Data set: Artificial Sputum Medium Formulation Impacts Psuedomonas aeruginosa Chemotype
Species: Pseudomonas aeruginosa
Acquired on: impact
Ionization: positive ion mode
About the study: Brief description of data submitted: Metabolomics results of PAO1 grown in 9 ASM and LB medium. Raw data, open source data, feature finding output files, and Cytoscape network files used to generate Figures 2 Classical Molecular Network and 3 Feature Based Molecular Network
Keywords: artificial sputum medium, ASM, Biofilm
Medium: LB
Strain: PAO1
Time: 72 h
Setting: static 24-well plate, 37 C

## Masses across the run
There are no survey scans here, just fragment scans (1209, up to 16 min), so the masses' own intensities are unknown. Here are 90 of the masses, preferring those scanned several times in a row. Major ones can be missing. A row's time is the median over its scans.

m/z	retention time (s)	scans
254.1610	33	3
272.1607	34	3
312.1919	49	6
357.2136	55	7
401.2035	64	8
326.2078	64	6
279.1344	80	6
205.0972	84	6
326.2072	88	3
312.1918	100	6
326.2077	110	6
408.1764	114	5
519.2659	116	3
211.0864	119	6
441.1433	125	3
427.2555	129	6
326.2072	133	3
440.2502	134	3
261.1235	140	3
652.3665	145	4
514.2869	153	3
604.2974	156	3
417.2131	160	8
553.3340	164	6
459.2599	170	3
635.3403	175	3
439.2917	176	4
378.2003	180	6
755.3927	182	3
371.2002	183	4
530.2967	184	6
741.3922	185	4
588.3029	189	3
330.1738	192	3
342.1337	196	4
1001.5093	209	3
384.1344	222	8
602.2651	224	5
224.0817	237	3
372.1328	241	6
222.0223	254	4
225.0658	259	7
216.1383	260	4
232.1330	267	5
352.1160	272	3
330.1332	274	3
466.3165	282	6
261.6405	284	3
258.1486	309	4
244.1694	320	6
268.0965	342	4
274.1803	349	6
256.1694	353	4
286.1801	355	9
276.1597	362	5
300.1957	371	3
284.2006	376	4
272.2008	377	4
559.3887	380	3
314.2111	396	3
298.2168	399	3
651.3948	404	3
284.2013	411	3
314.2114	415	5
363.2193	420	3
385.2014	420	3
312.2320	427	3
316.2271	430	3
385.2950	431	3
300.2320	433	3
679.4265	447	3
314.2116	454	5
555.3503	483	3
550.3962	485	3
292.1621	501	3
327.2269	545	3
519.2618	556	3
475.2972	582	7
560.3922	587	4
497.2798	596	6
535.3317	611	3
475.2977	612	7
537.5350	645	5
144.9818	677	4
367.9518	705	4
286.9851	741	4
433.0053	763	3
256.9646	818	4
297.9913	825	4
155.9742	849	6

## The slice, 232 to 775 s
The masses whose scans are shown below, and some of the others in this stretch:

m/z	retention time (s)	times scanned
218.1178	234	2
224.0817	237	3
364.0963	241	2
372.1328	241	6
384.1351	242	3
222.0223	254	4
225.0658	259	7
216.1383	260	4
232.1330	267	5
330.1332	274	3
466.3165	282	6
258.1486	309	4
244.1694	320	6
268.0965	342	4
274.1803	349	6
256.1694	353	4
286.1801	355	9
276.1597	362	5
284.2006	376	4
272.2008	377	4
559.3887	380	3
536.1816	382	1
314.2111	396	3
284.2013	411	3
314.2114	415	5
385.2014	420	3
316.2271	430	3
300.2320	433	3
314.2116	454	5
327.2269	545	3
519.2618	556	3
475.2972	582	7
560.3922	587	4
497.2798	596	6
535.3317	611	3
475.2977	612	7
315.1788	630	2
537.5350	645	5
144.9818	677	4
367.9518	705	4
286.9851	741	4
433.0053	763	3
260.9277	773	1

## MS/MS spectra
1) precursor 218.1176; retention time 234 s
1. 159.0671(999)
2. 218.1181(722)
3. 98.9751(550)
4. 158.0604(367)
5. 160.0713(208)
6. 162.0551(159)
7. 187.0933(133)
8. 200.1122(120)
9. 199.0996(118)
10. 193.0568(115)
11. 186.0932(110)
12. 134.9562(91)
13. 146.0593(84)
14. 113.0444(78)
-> Likely formula C13H15NO2 ([M+H]+, ion C13H16NO2+). Likely class: Quinolines and derivatives. This scan alone may not settle the call.
Annotated peaks:
146.0593: C9H8NO+ loss of C4H8O
158.0604: C10H8NO+ loss of C3H8O
159.0671: C10H9NO+•
162.0551: C9H8NO2+ loss of C4H8
199.0996: C13H13NO+•
218.1181: precursor
Structure candidates for C13H15NO2 [M+H]+, most likely first:
2-butyl-1-hydroxyquinolin-4-one, CCCCc1cc(=O)c2ccccc2n1O (13%)
CC(C)Cc1cc(=O)c2ccccc2n1O (in silico) (5%)
none of these (82%)

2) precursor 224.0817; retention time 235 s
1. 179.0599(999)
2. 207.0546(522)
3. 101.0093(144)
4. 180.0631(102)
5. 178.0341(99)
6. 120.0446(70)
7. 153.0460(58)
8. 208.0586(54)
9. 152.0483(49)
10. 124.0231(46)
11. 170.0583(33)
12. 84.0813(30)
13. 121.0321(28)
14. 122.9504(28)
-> Likely phenazine-1-carboxamide, NC(=O)c1cccc2nc3ccccc3nc12 (C13H9N3O, [M+H]+). Likely class: Diazanaphthalenes. This scan alone may not settle the call.
Annotated peaks:
120.0446: C7H6NO+
152.0483: C11H6N+ loss of C2H4N2O
179.0599: C12H7N2+ loss of CH3NO
207.0546: C13H7N2O+ loss of NH3
Structure candidates for C13H9N3O [M+H]+, most likely first:
phenazine-1-carboxamide, NC(=O)c1cccc2nc3ccccc3nc12 (73%)
none of these (27%)

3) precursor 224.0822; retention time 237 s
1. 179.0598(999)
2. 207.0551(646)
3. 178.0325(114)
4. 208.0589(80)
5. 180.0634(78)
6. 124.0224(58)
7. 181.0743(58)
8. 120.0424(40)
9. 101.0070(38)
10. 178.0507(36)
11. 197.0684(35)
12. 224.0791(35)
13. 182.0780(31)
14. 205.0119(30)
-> Likely phenazine-1-carboxamide, NC(=O)c1cccc2nc3ccccc3nc12 (C13H9N3O, [M+H]+). Likely class: Diazanaphthalenes. This scan alone may not settle the call.
Annotated peaks:
179.0598: C12H7N2+ loss of CH3NO
207.0551: C13H7N2O+ loss of NH3
224.0791: precursor
Structure candidates for C13H9N3O [M+H]+, most likely first:
phenazine-1-carboxamide, NC(=O)c1cccc2nc3ccccc3nc12 (87%)
none of these (13%)

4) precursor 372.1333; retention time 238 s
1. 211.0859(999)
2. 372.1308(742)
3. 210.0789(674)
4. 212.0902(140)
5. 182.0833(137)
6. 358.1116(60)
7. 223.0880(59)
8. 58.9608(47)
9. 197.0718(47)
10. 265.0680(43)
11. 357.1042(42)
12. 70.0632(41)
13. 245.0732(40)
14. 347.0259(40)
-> Unassigned.

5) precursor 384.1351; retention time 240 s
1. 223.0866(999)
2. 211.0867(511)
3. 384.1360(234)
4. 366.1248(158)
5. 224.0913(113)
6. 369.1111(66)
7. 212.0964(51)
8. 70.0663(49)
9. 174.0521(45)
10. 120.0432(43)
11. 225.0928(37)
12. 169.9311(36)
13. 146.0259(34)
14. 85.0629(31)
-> Best ion formula, uncertain: C23H18N3O3+. This scan alone may not settle the call.
Annotated peaks:
211.0867: C13H11N2O+
223.0866: C14H11N2O+
384.1360: precursor

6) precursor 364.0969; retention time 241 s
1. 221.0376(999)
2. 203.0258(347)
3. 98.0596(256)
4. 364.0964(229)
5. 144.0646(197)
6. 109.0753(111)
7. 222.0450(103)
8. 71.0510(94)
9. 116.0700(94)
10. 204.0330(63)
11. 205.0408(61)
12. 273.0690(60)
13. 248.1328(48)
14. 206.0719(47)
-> Best ion formula, uncertain: C16H18N3O5S+. This scan alone may not settle the call.
Annotated peaks:
98.0596: C5H8NO+
109.0753: C6H9N2+
116.0700: C5H10NO2+
144.0646: C6H10NO3+
204.0330: C7H10NO4S+
221.0376: C10H9N2O2S+
222.0450: C10H10N2O2S+•
273.0690: C14H13N2O2S+ loss of C2H5NO3
364.0964: precursor

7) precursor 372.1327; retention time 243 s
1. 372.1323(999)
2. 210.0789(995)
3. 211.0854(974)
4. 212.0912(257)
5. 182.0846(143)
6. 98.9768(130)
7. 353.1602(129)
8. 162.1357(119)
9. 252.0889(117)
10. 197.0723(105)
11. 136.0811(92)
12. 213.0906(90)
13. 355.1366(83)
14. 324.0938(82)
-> Tentatively O=C(Nc1cccc(C(F)(F)F)c1)c1ccccc1NCc1ccncc1 (C20H16F3N3O, [M+H]+). This scan alone may not settle the call.
Annotated peaks:
210.0789: C13H10N2O+•
211.0854: C13H11N2O+
324.0938: C18H12F2N3O+ loss of C2H5F
372.1323: precursor
Structure candidates for C20H16F3N3O [M+H]+, most likely first:
O=C(Nc1cccc(C(F)(F)F)c1)c1ccccc1NCc1ccncc1 (58%)
none of these (42%)

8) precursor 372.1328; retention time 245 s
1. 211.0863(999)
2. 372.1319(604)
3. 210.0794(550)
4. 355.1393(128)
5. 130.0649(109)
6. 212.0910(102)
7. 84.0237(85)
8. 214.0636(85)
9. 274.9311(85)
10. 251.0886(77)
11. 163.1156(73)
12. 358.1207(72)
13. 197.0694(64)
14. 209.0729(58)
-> Tentatively O=C(Nc1cccc(C(F)(F)F)c1)c1ccccc1NCc1ccncc1 (C20H16F3N3O, [M+H]+). This scan alone may not settle the call.
Annotated peaks:
84.0237: C4H3FN+
130.0649: C9H8N+
210.0794: C13H10N2O+•
211.0863: C13H11N2O+
372.1319: precursor
Structure candidates for C20H16F3N3O [M+H]+, most likely first:
O=C(Nc1cccc(C(F)(F)F)c1)c1ccccc1NCc1ccncc1 (60%)
none of these (40%)

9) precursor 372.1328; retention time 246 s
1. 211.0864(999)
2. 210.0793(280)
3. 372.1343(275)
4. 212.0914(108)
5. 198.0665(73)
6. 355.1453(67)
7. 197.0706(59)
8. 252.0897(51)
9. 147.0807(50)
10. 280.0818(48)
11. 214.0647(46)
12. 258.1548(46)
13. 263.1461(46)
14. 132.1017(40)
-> Tentatively O=C(Nc1cccc(C(F)(F)F)c1)c1ccccc1NCc1ccncc1 (C20H16F3N3O, [M+H]+). This scan alone may not settle the call.
Annotated peaks:
147.0807: C10H11O+
197.0706: C12H9N2O+
198.0665: C11H8N3O+
210.0793: C13H10N2O+•
211.0864: C13H11N2O+
372.1343: precursor
Structure candidates for C20H16F3N3O [M+H]+, most likely first:
O=C(Nc1cccc(C(F)(F)F)c1)c1ccccc1NCc1ccncc1 (58%)
none of these (42%)

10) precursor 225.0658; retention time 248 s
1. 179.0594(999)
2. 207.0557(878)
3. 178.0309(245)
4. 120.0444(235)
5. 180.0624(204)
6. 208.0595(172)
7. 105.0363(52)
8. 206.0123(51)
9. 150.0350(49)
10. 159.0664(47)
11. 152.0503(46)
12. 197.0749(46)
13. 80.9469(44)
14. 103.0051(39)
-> Likely phenazine-1-carboxylic acid, O=C(O)c1cccc2nc3ccccc3nc12 (C13H8N2O2, [M+H]+). This scan alone may not settle the call.
Annotated peaks:
120.0444: C7H6NO+
179.0594: C12H7N2+ loss of CH2O2
207.0557: C13H7N2O+ loss of H2O
Structure candidates for C13H8N2O2 [M+H]+, most likely first:
phenazine-1-carboxylic acid, O=C(O)c1cccc2nc3ccccc3nc12 (87%)
none of these (13%)

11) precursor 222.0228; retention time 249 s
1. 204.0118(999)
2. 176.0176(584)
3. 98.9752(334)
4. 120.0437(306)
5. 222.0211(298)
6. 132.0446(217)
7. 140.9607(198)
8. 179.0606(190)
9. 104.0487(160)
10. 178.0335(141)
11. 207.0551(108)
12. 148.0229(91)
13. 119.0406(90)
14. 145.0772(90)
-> Losses from the precursor: H2O to 204.0118, CO2 to 178.0335, CH2O2 to 176.0176.

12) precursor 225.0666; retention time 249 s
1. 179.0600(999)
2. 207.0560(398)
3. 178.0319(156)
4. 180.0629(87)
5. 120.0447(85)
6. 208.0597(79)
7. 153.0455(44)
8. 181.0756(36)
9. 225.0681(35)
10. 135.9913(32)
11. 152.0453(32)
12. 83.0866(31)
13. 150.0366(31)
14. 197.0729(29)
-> Tentatively phenazine-1-carboxylic acid, O=C(O)c1cccc2nc3ccccc3nc12 (C13H8N2O2, [M+H]+). This scan alone may not settle the call.
Annotated peaks:
120.0447: C7H6NO+
179.0600: C12H7N2+ loss of CH2O2
225.0681: precursor
Structure candidates for C13H8N2O2 [M+H]+, most likely first:
phenazine-1-carboxylic acid, O=C(O)c1cccc2nc3ccccc3nc12 (56%)
none of these (44%)

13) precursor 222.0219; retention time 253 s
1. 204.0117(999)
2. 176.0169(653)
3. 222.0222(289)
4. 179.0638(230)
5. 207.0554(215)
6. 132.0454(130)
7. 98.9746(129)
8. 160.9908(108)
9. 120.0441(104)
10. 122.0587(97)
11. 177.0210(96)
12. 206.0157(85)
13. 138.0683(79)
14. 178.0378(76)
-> Likely formula C10H7NO3S ([M+H]+, ion C10H8NO3S+). This scan alone may not settle the call.
Annotated peaks:
120.0441: C7H6NO+
176.0169: C9H6NOS+ loss of CH2O2
204.0117: C10H6NO2S+ loss of H2O
222.0222: precursor
Structure candidates for C10H7NO3S [M+H]+, most likely first:
Aeruginoic acid, O=C(O)c1csc(-c2ccccc2O)n1 (14%)
none of these (86%)

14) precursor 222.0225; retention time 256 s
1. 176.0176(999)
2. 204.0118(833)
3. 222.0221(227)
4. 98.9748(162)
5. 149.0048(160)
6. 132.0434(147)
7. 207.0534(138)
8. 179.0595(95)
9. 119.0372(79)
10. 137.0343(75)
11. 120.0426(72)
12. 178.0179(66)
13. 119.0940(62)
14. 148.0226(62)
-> Best ion formula, uncertain: C10H8NO3S+. This scan alone may not settle the call.

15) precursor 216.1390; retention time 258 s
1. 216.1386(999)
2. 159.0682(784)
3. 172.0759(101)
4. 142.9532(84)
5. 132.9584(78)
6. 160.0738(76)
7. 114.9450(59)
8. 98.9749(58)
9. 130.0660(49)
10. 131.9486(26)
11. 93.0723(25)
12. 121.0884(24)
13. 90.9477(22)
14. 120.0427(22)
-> Likely formula C14H17NO ([M+H]+, ion C14H18NO+). Likely class: Quinolines and derivatives. This scan alone may not settle the call.
Annotated peaks:
159.0682: C10H9NO+•
172.0759: C11H10NO+ loss of C3H8
216.1386: precursor

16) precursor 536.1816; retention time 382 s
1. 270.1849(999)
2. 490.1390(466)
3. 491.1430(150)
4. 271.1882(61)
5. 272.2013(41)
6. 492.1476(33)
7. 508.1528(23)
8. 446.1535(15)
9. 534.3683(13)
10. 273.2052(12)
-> Losses from the precursor: C2H6O to 490.1390. Tentative formulas, best first: C26H31N3NaO6S+, score 0.22.

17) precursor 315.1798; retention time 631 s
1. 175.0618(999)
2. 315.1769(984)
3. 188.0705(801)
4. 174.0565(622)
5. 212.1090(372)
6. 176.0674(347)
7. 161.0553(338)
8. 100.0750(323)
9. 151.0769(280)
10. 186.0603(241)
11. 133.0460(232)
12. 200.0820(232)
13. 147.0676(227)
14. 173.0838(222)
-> No annotation.

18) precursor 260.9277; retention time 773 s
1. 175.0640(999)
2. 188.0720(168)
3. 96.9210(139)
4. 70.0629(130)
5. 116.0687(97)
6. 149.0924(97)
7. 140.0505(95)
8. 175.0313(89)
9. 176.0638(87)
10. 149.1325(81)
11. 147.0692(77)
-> No annotation.

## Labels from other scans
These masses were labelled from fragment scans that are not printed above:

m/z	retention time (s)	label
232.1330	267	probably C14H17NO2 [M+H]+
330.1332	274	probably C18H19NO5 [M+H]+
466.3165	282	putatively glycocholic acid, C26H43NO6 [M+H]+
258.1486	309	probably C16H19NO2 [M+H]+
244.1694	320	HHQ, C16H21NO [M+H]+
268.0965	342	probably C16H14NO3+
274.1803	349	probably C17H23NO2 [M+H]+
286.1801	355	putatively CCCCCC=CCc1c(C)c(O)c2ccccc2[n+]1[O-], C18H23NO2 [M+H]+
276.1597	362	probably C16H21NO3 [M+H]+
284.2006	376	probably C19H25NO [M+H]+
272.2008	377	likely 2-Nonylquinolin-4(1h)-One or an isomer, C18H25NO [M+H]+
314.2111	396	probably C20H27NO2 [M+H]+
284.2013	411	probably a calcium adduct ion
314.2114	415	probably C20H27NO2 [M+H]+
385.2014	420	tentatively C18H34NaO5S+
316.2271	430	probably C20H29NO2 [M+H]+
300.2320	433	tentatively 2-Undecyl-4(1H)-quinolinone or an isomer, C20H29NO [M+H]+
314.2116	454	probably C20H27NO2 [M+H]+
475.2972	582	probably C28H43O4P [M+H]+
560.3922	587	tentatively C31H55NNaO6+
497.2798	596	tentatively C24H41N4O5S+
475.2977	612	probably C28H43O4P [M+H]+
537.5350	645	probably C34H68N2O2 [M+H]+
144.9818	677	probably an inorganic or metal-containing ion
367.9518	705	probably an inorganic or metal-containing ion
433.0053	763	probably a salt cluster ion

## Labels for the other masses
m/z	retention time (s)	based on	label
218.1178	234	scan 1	probably C13H15NO2 [M+H]+
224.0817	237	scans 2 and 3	likely phenazine-1-carboxamide, C13H9N3O [M+H]+
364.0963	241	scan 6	tentatively C16H18N3O5S+
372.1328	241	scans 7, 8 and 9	tentatively O=C(Nc1cccc(C(F)(F)F)c1)c1ccccc1NCc1ccncc1, C20H16F3N3O [M+H]+
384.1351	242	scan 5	tentatively C23H18N3O3+
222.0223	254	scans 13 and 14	probably C10H7NO3S [M+H]+
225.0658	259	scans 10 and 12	likely phenazine-1-carboxylic acid, C13H8N2O2 [M+H]+
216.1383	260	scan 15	probably C14H17NO [M+H]+
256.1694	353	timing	probably [M+H-H2O]+ of the molecule that gives 274.1803 (C17H23NO2)
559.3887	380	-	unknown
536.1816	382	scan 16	unknown
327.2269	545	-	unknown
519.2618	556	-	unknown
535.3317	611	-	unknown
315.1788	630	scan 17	unknown
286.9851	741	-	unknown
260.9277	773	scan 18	unknown

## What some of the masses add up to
- At 349 s, 2 masses probably come from one molecule, C17H23NO2: 274.1803 [M+H]+ and 256.1694 [M+H-H2O]+.